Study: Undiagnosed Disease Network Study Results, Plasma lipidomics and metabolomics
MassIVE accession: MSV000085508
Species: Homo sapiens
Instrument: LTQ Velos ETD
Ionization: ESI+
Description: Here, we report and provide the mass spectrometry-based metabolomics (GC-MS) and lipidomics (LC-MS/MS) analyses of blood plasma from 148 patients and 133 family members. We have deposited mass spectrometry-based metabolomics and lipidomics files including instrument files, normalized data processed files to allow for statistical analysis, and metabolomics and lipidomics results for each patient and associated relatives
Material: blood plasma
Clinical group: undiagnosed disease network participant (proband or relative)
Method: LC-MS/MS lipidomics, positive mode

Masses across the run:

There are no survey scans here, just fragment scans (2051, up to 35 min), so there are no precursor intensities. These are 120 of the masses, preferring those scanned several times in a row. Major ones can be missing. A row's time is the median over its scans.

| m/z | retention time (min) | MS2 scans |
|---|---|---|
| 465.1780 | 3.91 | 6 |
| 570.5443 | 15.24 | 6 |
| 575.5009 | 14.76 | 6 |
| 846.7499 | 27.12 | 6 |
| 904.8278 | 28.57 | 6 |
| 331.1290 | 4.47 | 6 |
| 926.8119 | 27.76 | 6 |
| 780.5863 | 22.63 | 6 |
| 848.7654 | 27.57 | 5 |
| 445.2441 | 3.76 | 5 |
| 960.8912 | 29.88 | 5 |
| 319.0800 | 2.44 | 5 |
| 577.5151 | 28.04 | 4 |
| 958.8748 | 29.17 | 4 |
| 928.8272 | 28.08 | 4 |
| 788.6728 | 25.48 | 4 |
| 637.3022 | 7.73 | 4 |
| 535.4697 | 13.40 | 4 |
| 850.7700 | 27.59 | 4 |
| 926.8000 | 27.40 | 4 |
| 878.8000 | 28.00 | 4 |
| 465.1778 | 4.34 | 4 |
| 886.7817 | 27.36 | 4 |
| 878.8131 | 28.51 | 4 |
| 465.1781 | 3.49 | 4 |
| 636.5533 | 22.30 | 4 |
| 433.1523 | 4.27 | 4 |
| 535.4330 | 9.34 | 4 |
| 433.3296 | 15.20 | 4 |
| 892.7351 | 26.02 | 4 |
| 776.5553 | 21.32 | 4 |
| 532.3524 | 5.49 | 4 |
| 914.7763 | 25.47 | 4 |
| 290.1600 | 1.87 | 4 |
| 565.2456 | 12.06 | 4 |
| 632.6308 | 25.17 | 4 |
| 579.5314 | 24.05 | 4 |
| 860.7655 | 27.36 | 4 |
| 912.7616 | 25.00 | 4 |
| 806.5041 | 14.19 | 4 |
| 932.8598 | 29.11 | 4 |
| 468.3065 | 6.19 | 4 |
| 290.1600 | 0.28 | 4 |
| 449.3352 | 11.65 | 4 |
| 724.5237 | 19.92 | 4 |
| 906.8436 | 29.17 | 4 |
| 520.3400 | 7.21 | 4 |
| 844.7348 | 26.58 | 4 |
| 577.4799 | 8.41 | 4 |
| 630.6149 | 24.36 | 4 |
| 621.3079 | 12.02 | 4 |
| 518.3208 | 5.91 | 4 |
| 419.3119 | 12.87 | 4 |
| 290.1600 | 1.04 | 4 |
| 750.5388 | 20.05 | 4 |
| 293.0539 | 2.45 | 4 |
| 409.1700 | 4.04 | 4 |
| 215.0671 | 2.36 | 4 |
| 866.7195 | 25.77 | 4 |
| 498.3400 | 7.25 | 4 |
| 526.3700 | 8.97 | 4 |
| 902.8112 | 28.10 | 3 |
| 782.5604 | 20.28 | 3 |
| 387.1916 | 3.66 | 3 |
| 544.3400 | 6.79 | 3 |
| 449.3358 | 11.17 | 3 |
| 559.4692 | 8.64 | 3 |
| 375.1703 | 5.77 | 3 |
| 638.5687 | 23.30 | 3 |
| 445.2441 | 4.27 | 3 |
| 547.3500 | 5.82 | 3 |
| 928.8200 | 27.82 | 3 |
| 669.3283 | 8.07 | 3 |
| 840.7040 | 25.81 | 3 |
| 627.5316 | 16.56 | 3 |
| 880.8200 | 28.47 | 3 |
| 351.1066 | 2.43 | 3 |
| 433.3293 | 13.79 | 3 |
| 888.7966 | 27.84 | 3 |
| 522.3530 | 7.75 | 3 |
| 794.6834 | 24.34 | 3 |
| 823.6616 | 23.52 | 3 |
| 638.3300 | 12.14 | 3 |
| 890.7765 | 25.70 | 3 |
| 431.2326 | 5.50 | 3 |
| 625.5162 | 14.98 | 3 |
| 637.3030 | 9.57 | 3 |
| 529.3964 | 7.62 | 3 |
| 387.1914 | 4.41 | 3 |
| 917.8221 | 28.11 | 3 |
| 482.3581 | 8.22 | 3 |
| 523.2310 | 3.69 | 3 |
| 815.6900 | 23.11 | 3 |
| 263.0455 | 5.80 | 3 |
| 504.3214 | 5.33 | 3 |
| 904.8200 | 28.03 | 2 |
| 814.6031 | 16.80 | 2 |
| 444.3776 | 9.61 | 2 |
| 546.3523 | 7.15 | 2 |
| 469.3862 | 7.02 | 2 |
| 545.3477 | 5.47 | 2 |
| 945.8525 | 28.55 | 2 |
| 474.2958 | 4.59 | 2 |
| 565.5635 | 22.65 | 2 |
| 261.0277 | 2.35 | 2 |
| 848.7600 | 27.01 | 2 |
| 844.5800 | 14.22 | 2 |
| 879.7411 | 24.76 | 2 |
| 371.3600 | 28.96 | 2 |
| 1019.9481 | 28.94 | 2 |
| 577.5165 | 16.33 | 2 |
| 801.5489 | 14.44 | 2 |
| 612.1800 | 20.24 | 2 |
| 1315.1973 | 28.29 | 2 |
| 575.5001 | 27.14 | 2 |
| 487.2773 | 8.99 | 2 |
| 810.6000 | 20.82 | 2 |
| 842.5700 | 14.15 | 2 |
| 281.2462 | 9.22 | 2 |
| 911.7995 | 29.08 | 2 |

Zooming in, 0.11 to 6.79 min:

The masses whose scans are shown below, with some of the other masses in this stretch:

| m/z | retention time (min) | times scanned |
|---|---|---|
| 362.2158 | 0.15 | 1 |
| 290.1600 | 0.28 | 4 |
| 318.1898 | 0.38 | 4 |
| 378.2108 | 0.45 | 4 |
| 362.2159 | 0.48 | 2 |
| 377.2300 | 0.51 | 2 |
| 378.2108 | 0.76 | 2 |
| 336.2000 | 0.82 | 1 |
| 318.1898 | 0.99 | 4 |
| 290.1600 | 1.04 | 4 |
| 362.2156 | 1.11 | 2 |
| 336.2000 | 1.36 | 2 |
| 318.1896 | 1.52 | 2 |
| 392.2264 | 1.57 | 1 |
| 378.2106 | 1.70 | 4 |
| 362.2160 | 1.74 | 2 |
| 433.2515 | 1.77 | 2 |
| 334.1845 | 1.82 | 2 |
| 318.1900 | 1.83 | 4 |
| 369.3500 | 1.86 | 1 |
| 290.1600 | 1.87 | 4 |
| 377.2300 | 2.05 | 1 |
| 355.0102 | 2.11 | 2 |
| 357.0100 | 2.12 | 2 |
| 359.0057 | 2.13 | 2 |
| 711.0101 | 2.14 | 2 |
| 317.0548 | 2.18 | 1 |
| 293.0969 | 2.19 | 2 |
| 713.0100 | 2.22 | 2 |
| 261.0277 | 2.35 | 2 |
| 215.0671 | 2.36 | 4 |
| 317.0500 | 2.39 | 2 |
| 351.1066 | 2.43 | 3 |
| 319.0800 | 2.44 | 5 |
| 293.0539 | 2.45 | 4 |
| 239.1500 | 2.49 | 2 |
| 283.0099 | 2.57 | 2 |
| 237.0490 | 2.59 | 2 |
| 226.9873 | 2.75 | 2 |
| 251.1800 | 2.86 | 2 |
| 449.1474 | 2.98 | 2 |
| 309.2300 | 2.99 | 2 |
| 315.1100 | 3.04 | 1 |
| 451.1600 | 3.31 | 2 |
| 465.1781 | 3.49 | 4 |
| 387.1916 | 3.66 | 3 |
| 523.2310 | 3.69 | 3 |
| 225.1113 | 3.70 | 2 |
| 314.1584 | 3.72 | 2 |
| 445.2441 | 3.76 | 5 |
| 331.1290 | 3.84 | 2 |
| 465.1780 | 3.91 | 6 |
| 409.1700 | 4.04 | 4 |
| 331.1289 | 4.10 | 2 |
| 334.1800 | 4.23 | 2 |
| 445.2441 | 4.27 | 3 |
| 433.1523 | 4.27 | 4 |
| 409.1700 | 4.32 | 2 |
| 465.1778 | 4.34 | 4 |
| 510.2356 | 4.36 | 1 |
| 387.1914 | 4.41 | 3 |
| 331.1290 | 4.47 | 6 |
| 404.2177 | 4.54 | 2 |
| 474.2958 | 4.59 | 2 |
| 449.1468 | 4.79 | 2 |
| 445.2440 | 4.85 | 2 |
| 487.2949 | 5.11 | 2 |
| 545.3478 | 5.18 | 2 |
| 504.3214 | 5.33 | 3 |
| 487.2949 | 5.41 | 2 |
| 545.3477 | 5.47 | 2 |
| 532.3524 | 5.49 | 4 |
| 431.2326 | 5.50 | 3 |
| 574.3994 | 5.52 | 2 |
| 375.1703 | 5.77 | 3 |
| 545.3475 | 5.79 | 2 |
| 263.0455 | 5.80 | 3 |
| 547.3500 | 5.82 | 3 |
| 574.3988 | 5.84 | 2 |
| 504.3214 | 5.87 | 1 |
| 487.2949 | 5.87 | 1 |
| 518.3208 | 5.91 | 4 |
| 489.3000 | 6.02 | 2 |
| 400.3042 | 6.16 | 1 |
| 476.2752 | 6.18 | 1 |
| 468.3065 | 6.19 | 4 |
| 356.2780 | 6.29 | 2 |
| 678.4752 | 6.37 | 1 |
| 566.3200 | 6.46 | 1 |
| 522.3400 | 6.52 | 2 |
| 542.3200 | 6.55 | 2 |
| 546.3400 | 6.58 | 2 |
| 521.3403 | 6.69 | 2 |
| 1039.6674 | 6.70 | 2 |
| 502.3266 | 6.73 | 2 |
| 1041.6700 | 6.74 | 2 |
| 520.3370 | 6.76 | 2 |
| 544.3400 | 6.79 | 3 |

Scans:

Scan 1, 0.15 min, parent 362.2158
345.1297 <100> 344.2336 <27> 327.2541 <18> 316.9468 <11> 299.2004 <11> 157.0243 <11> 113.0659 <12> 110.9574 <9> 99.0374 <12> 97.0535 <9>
The ion is C17H32NO7+. A better scan would help confirm this. Much of the strong signal is not assigned to this ion.

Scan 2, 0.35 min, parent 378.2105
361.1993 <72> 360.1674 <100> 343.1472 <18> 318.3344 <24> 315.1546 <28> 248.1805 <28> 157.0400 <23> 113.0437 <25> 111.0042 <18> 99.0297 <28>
No confident formula. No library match.

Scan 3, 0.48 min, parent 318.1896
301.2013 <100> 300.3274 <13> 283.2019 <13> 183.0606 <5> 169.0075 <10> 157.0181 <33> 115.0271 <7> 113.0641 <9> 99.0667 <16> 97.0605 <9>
The ion is C15H28NO6+. A better scan would help confirm this. Much of the strong signal is not assigned to this ion.

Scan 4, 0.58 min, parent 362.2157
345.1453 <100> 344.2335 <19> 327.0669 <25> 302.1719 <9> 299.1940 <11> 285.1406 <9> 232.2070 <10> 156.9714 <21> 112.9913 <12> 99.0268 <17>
The ion is C17H32NO7+. A better scan would help confirm this. Much of the strong signal is not assigned to this ion.

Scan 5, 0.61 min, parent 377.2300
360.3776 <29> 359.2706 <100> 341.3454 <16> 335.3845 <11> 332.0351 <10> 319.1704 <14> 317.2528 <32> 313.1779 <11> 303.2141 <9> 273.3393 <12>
Ion formula probably C22H33O5+. Much of the strong signal is not assigned to this ion.

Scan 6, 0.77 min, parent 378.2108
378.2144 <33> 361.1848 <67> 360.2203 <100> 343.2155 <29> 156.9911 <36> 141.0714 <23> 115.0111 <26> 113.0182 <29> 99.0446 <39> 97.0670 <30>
Ion formula probably C17H32NO8+. A better scan would help confirm this. Much of the strong signal is not assigned to this ion.

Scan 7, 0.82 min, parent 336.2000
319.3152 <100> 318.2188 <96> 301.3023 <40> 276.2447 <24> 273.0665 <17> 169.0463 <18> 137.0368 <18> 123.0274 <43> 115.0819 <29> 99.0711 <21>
Ion formula probably C15H30NO7+. Another ion of the same compound would help confirm this. Much of the strong signal is not assigned to this ion.

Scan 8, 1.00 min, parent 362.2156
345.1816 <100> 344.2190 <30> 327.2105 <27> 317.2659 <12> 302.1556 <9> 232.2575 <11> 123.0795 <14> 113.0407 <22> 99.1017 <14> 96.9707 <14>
The ion is C17H32NO7+. A better scan would help confirm this.

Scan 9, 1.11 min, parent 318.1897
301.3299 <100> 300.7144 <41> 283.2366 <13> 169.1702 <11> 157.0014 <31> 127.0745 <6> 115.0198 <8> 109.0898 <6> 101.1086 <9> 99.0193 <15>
The ion is C15H28NO6+. A better scan would help confirm this. Much of the strong signal is not assigned to this ion.

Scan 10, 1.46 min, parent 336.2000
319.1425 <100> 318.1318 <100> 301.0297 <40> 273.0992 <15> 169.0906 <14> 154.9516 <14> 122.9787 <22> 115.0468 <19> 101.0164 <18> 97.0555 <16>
Ion formula probably C15H30NO7+. Another ion of the same compound would help confirm this. Much of the strong signal is not assigned to this ion.

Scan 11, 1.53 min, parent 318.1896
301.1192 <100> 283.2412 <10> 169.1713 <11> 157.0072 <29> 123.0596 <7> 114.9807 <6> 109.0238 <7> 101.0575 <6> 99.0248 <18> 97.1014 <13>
The ion is C15H28NO6+. A better scan would help confirm this. Much of the strong signal is not assigned to this ion.

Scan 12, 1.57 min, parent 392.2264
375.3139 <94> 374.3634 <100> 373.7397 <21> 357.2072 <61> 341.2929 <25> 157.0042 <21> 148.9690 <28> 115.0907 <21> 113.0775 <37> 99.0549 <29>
Ion formula probably C19H30N5O4+. A better scan would help confirm this. Much of the strong signal is not assigned to this ion.

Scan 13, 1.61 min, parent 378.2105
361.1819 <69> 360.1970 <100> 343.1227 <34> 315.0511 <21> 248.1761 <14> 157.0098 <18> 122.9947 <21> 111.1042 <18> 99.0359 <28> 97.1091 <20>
Ion formula probably C17H32NO8+. A better scan would help confirm this.

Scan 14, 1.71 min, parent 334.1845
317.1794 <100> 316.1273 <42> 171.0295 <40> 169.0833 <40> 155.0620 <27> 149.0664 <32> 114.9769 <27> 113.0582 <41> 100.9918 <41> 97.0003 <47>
No confident formula. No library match.

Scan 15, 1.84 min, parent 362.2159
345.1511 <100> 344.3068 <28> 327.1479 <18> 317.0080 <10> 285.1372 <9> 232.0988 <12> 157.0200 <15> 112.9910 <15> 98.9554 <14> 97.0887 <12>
The ion is C17H32NO7+. A better scan would help confirm this. Much of the strong signal is not assigned to this ion.

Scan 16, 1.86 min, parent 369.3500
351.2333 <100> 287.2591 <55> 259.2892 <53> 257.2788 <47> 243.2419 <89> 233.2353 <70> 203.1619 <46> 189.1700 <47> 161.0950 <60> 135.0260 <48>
The ion is C27H45+. A better scan would help confirm this. Much of the strong signal is not assigned to this ion.

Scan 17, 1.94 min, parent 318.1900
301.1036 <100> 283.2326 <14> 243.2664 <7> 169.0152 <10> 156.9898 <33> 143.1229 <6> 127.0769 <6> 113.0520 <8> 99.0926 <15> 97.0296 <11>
The ion is C15H28NO6+. A better scan would help confirm this. Much of the strong signal is not assigned to this ion.

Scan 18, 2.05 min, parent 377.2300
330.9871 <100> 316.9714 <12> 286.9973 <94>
Ion formula probably C22H33O5+. A better scan would help confirm this. Much of the strong signal is not assigned to this ion.

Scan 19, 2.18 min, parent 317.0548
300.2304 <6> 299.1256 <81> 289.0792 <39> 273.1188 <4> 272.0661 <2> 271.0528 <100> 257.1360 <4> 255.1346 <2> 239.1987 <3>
Ion formula probably C13H12F3N2O2S+.

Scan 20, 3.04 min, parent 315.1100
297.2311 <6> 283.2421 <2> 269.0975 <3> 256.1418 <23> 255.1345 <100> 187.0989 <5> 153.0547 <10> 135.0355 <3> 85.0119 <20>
Small ions: 153.0547 C8H9O3+. No confident formula. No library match.

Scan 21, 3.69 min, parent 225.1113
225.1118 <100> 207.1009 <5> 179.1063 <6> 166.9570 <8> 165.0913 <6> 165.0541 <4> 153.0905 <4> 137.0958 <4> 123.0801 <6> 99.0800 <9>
C12H17O4+; most likely C12H16O4 as [M+H]+. No structure assigned.
Assigned peaks: 99.0800 C6H11O+; 123.0801 C8H11O+; 137.0958 C9H13O+; 153.0905 C9H13O2+; 165.0541 C9H9O3+; 165.0913 C10H13O2+; 179.1063 C11H15O2+; 207.1009 C12H15O3+; 225.1118 C12H17O4+ (precursor)

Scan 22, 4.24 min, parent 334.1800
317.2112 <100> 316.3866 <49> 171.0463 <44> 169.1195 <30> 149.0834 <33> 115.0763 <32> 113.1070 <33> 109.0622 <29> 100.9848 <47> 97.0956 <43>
Small ions: 113.1070 C6H13N2+. No confident formula. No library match.

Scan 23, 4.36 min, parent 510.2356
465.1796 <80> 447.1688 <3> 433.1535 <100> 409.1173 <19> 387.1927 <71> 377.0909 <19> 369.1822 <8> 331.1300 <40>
Neutral losses: C2H7N to 465.1796. Formula candidates: C31H32N3O4+ 0.33. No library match.

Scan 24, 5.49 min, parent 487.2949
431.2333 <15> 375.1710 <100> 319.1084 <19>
[M+H]+ of C29H43O4P; best candidate, uncertain: CC(C)(C)c1cc2c(c(C(C)(C)C)c1)OP(=O)(O)Oc1c(cc(C(C)(C)C)cc1C(C)(C)C)C2.
Assigned peaks: 319.1084 C17H20O4P+; 375.1710 C21H28O4P+; 431.2333 C25H36O4P+
Chance of each structure for C29H43O4P [M+H]+: CC(C)(C)c1cc2c(c(C(C)(C)C)c1)OP(=O)(O)Oc1c(cc(C(C)(C)C)cc1C(C)(C)C)C2, p=0.54; CC(C)(C)c1ccc2c(C(C)(C)C)c1Cc1c(C(C)(C)C)ccc(c1C(C)(C)C)OP(=O)(O)O2, p=0.04; COP1(=O)Oc2c(cc(C(C)(C)C)cc2C(C)(C)C)-c2cc(C(C)(C)C)cc(C(C)(C)C)c2O1, p=0.04; CC(C)(C)c1cc2c(c(C(C)(C)C)c1)Cc1c(cc(C(C)(C)C)cc1C(C)(C)C)OP(=O)(O)O2, p=0.04; something else, p=0.34

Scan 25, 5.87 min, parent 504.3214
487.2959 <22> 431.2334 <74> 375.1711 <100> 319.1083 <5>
Ion formula probably C29H47NO4P+.
Assigned peaks: 319.1083 C17H20O4P+; 375.1711 C21H28O4P+; 431.2334 C25H36O4P+; 487.2959 C29H44O4P+
Chance of each structure for C29H43O4P [M+NH4]+: CC(C)(C)c1cc2c(c(C(C)(C)C)c1)OP(=O)(O)Oc1c(cc(C(C)(C)C)cc1C(C)(C)C)C2, p=0.47; something else, p=0.53

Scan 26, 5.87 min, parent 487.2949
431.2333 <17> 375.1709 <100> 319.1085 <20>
[M+H]+ of C29H43O4P; best candidate, uncertain: CC(C)(C)c1cc2c(c(C(C)(C)C)c1)OP(=O)(O)Oc1c(cc(C(C)(C)C)cc1C(C)(C)C)C2. Class: Organic phosphoric acids and derivatives.
Assigned peaks: 319.1085 C17H20O4P+; 375.1709 C21H28O4P+; 431.2333 C25H36O4P+
Chance of each structure for C29H43O4P [M+H]+: CC(C)(C)c1cc2c(c(C(C)(C)C)c1)OP(=O)(O)Oc1c(cc(C(C)(C)C)cc1C(C)(C)C)C2, p=0.54; CC(C)(C)c1ccc2c(C(C)(C)C)c1Cc1c(C(C)(C)C)ccc(c1C(C)(C)C)OP(=O)(O)O2, p=0.04; COP1(=O)Oc2c(cc(C(C)(C)C)cc2C(C)(C)C)-c2cc(C(C)(C)C)cc(C(C)(C)C)c2O1, p=0.04; CC(C)(C)c1cc2c(c(C(C)(C)C)c1)Cc1c(cc(C(C)(C)C)cc1C(C)(C)C)OP(=O)(O)O2, p=0.04; something else, p=0.34

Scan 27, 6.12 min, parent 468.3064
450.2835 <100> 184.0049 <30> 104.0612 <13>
The ion is C22H47NO7P+. A better scan would help confirm this. Much of the strong signal is not assigned to this ion.

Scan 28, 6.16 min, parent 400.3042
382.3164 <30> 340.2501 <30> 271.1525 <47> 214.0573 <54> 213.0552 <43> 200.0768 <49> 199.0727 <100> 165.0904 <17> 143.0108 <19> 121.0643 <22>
Ion formula probably C22H42NO5+. A better scan would help confirm this.

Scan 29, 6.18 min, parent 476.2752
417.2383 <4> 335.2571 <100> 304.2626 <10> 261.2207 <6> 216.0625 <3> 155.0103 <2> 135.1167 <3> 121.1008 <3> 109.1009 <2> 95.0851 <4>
lysophosphatidylethanolamine; LPE 18:3; C23H42NO7P; [M+H]+.
Assigned peaks: 261.2207 C18H29O+; 304.2626 C20H34NO+; 335.2571 C21H35O3+

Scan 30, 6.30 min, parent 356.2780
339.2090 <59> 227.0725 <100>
Ion formula probably C20H38NO4+. Much of the strong signal is not assigned to this ion.

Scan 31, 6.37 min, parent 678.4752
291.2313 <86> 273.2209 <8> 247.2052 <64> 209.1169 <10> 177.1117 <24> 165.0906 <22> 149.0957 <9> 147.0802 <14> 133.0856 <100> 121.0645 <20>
Tentatively CCCCCCCCCc1ccc(OCCOCCOCCOCCOCCOCCOCCOCCOCCOCCO)cc1 or a related isomer (C35H64O11, [M+NH4]+). Class: Phenol ethers.
Assigned peaks: 121.0645 C8H9O+; 133.0856 C6H13O3+; 147.0802 C10H11O+; 149.0957 C10H13O+; 165.0906 C10H13O2+; 177.1117 C8H17O4+; 209.1169 C12H17O3+; 247.2052 C17H27O+; 273.2209 C19H29O+; 291.2313 C19H31O2+
Chance of each structure for C35H64O11 [M+NH4]+: CCCCCCCCCc1ccc(OCCOCCOCCOCCOCCOCCOCCOCCOCCOCCO)cc1, p=0.34; CC(C)CC(C)CC(C)c1ccc(OCCOCCOCCOCCOCCOCCOCCOCCOCCOCCO)cc1, p=0.06; CCC(C)CCC(CC)c1ccc(OCCOCCOCCOCCOCCOCCOCCOCCOCCOCCO)cc1, p=0.06; CCCCCCC(C)(C)c1ccc(OCCOCCOCCOCCOCCOCCOCCOCCOCCOCCO)cc1, p=0.04; CC(C)CCCCCCc1ccc(OCCOCCOCCOCCOCCOCCOCCOCCOCCOCCO)cc1, p=0.03; something else, p=0.47

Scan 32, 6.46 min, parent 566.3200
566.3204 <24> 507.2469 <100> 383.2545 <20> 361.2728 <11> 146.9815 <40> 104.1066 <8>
Likely the lipid LPC 20:4 (C28H50NO7P, [M+Na]+).
Assigned peaks: 104.1066 C5H14NO+; 146.9815 C2H5NaO4P+; 361.2728 C23H37O3+; 507.2469 C25H41NaO7P+; 566.3204 C28H50NNaO7P+ (precursor)

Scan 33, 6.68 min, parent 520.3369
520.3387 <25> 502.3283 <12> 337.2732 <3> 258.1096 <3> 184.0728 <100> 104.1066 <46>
LPC 18:2, C26H50NO7P, [M+H]+; lysophosphatidylcholine by its class-specific fragments.
Assigned peaks: 104.1066 C5H14NO+; 184.0728 C5H15NO4P+; 502.3283 C26H49NO6P+; 520.3387 C26H51NO7P+ (precursor)

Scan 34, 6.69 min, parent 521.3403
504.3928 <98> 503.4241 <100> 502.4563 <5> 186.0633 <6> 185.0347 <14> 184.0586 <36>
The ion is C26H51NO7P+. The selected precursor is its M+1 isotope peak.

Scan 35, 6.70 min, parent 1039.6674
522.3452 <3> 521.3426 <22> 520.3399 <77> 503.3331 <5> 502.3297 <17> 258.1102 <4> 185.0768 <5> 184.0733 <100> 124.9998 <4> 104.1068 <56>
Elutes with scan 33, and the two masses fit one molecule, C26H50NO7P, as [M+H]+ there and [2M+H]+ here. The ion is then C52H101N2O14P2+.
Assigned peaks: 104.1068 C5H14NO+; 184.0733 C5H15NO4P+; 502.3297 C33H44NO3+

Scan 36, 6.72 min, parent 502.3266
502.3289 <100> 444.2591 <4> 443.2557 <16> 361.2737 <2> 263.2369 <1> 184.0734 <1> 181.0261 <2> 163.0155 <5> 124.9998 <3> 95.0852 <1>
Ion formula probably C26H49NO6P+.
Assigned peaks: 124.9998 C2H6O4P+; 163.0155 C5H8O4P+; 181.0261 C5H10O5P+; 184.0734 C5H15NO4P+; 361.2737 C23H37O3+; 443.2557 C23H40O6P+; 502.3289 C26H49NO6P+ (precursor)

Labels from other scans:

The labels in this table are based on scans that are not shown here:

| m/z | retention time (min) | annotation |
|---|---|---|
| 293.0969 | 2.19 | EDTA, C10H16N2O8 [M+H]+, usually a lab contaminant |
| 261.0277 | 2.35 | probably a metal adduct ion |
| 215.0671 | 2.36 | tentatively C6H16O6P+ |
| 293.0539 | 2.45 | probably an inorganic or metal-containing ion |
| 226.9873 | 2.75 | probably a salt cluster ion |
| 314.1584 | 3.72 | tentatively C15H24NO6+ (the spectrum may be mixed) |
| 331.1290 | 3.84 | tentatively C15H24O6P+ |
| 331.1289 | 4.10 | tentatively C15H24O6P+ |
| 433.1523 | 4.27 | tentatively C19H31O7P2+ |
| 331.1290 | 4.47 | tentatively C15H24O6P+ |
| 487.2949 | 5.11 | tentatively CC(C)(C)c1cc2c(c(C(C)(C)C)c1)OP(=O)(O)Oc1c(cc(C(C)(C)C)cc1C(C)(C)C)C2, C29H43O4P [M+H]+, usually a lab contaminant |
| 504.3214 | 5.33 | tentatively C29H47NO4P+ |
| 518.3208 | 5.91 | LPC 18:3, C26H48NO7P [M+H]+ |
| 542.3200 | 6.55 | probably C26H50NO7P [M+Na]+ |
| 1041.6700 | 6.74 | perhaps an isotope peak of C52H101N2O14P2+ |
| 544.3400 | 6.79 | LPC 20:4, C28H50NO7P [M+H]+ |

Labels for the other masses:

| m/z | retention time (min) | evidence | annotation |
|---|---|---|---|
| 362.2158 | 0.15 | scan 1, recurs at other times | probably C17H32NO7+ (the spectrum may be mixed) (perhaps background, or a peak's tail) |
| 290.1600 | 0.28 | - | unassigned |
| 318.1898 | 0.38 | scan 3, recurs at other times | probably C15H28NO6+ (the spectrum may be mixed) (perhaps background, or a peak's tail) |
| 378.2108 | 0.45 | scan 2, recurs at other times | unassigned (perhaps background, or a peak's tail) |
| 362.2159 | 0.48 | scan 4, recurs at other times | probably C17H32NO7+ (the spectrum may be mixed) (perhaps background, or a peak's tail) |
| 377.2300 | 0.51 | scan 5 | tentatively C22H33O5+ (the spectrum may be mixed) |
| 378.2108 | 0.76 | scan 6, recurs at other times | tentatively C17H32NO8+ (the spectrum may be mixed) (perhaps background, or a peak's tail) |
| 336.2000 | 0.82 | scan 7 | tentatively C15H30NO7+ (the spectrum may be mixed) |
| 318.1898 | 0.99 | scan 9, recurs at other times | probably C15H28NO6+ (the spectrum may be mixed) (perhaps background, or a peak's tail) |
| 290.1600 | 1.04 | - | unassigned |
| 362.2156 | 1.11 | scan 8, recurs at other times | probably C17H32NO7+ (perhaps background, or a peak's tail) |
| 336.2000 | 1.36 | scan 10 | tentatively C15H30NO7+ (the spectrum may be mixed) |
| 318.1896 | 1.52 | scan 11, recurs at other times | probably C15H28NO6+ (the spectrum may be mixed) (perhaps background, or a peak's tail) |
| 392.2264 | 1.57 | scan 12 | tentatively C19H30N5O4+ (the spectrum may be mixed) |
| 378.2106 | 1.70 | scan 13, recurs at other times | tentatively C17H32NO8+ (perhaps background, or a peak's tail) |
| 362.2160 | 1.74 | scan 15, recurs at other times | probably C17H32NO7+ (the spectrum may be mixed) (perhaps background, or a peak's tail) |
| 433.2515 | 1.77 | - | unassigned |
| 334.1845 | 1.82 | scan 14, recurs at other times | unassigned (perhaps background, or a peak's tail) |
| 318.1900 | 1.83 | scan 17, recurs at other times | probably C15H28NO6+ (the spectrum may be mixed) (perhaps background, or a peak's tail) |
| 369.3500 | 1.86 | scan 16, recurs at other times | probably C27H45+ (the spectrum may be mixed) (perhaps background, or a peak's tail) |
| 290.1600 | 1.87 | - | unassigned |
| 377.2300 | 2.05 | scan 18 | tentatively C22H33O5+ (the spectrum may be mixed) |
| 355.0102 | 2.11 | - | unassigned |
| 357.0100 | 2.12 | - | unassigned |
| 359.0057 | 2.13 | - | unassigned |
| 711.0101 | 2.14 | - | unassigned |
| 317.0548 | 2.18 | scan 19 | tentatively C13H12F3N2O2S+ |
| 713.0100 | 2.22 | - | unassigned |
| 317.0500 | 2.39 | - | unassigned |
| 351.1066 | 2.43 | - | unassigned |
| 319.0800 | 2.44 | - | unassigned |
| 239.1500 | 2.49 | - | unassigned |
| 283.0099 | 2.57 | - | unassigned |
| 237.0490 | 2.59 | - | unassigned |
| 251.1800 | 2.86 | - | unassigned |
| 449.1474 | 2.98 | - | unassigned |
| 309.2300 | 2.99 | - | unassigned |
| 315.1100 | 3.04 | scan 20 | unassigned |
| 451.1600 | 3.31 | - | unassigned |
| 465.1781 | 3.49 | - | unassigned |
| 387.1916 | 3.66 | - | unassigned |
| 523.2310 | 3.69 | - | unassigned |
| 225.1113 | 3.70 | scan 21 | probably C12H16O4 [M+H]+ |
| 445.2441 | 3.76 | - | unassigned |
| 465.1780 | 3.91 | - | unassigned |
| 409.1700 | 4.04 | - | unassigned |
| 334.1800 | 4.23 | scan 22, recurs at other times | unassigned (perhaps background, or a peak's tail) |
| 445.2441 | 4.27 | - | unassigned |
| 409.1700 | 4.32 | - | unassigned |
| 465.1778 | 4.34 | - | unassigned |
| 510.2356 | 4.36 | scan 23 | unassigned |
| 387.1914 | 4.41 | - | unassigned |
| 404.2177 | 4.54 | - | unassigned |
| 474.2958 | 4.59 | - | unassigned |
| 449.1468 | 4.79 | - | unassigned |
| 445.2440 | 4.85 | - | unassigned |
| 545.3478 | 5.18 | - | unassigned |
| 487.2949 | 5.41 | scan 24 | tentatively CC(C)(C)c1cc2c(c(C(C)(C)C)c1)OP(=O)(O)Oc1c(cc(C(C)(C)C)cc1C(C)(C)C)C2, C29H43O4P [M+H]+, usually a lab contaminant |
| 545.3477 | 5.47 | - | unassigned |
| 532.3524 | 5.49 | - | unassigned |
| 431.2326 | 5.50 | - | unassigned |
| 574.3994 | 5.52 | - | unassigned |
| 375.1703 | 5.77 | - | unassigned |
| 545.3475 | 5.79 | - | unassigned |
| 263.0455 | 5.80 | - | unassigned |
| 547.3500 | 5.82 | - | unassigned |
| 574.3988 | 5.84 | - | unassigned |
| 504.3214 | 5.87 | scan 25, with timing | probably [M+NH4]+ of the molecule that gives 487.2949 (C29H43O4P), usually a lab contaminant |
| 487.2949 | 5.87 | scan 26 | tentatively CC(C)(C)c1cc2c(c(C(C)(C)C)c1)OP(=O)(O)Oc1c(cc(C(C)(C)C)cc1C(C)(C)C)C2, C29H43O4P [M+H]+, usually a lab contaminant |
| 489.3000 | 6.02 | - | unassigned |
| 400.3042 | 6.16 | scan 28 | tentatively C22H42NO5+ |
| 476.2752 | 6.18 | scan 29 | LPE 18:3, C23H42NO7P [M+H]+ |
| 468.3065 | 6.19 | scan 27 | probably C22H47NO7P+ (the spectrum may be mixed) |
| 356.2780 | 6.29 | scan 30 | tentatively C20H38NO4+ (the spectrum may be mixed) |
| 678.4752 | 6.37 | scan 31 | tentatively CCCCCCCCCc1ccc(OCCOCCOCCOCCOCCOCCOCCOCCOCCOCCO)cc1 or an isomer, C35H64O11 [M+NH4]+, usually a lab contaminant |
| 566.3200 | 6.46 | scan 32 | likely LPC 20:4, C28H50NO7P [M+Na]+ |
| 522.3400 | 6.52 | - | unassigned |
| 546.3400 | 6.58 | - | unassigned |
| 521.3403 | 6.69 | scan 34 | perhaps an isotope peak of C26H51NO7P+ |
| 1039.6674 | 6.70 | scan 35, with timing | probably [2M+H]+ of the molecule that gives 520.3370 (LPC 18:2) |
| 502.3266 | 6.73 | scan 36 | tentatively C26H49NO6P+ |
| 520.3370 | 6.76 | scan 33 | LPC 18:2, C26H50NO7P [M+H]+ |

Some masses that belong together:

- At 5.87 min, 2 masses probably come from one molecule, tentatively CC(C)(C)c1cc2c(c(C(C)(C)C)c1)OP(=O)(O)Oc1c(cc(C(C)(C)C)cc1C(C)(C)C)C2 (C29H43O4P), usually a lab contaminant: 487.2949 [M+H]+ and 504.3214 [M+NH4]+.
- At 6.76 min, 2 masses probably come from one molecule, LPC 18:2 (C26H50NO7P): 520.3370 [M+H]+ and 1039.6674 [2M+H]+.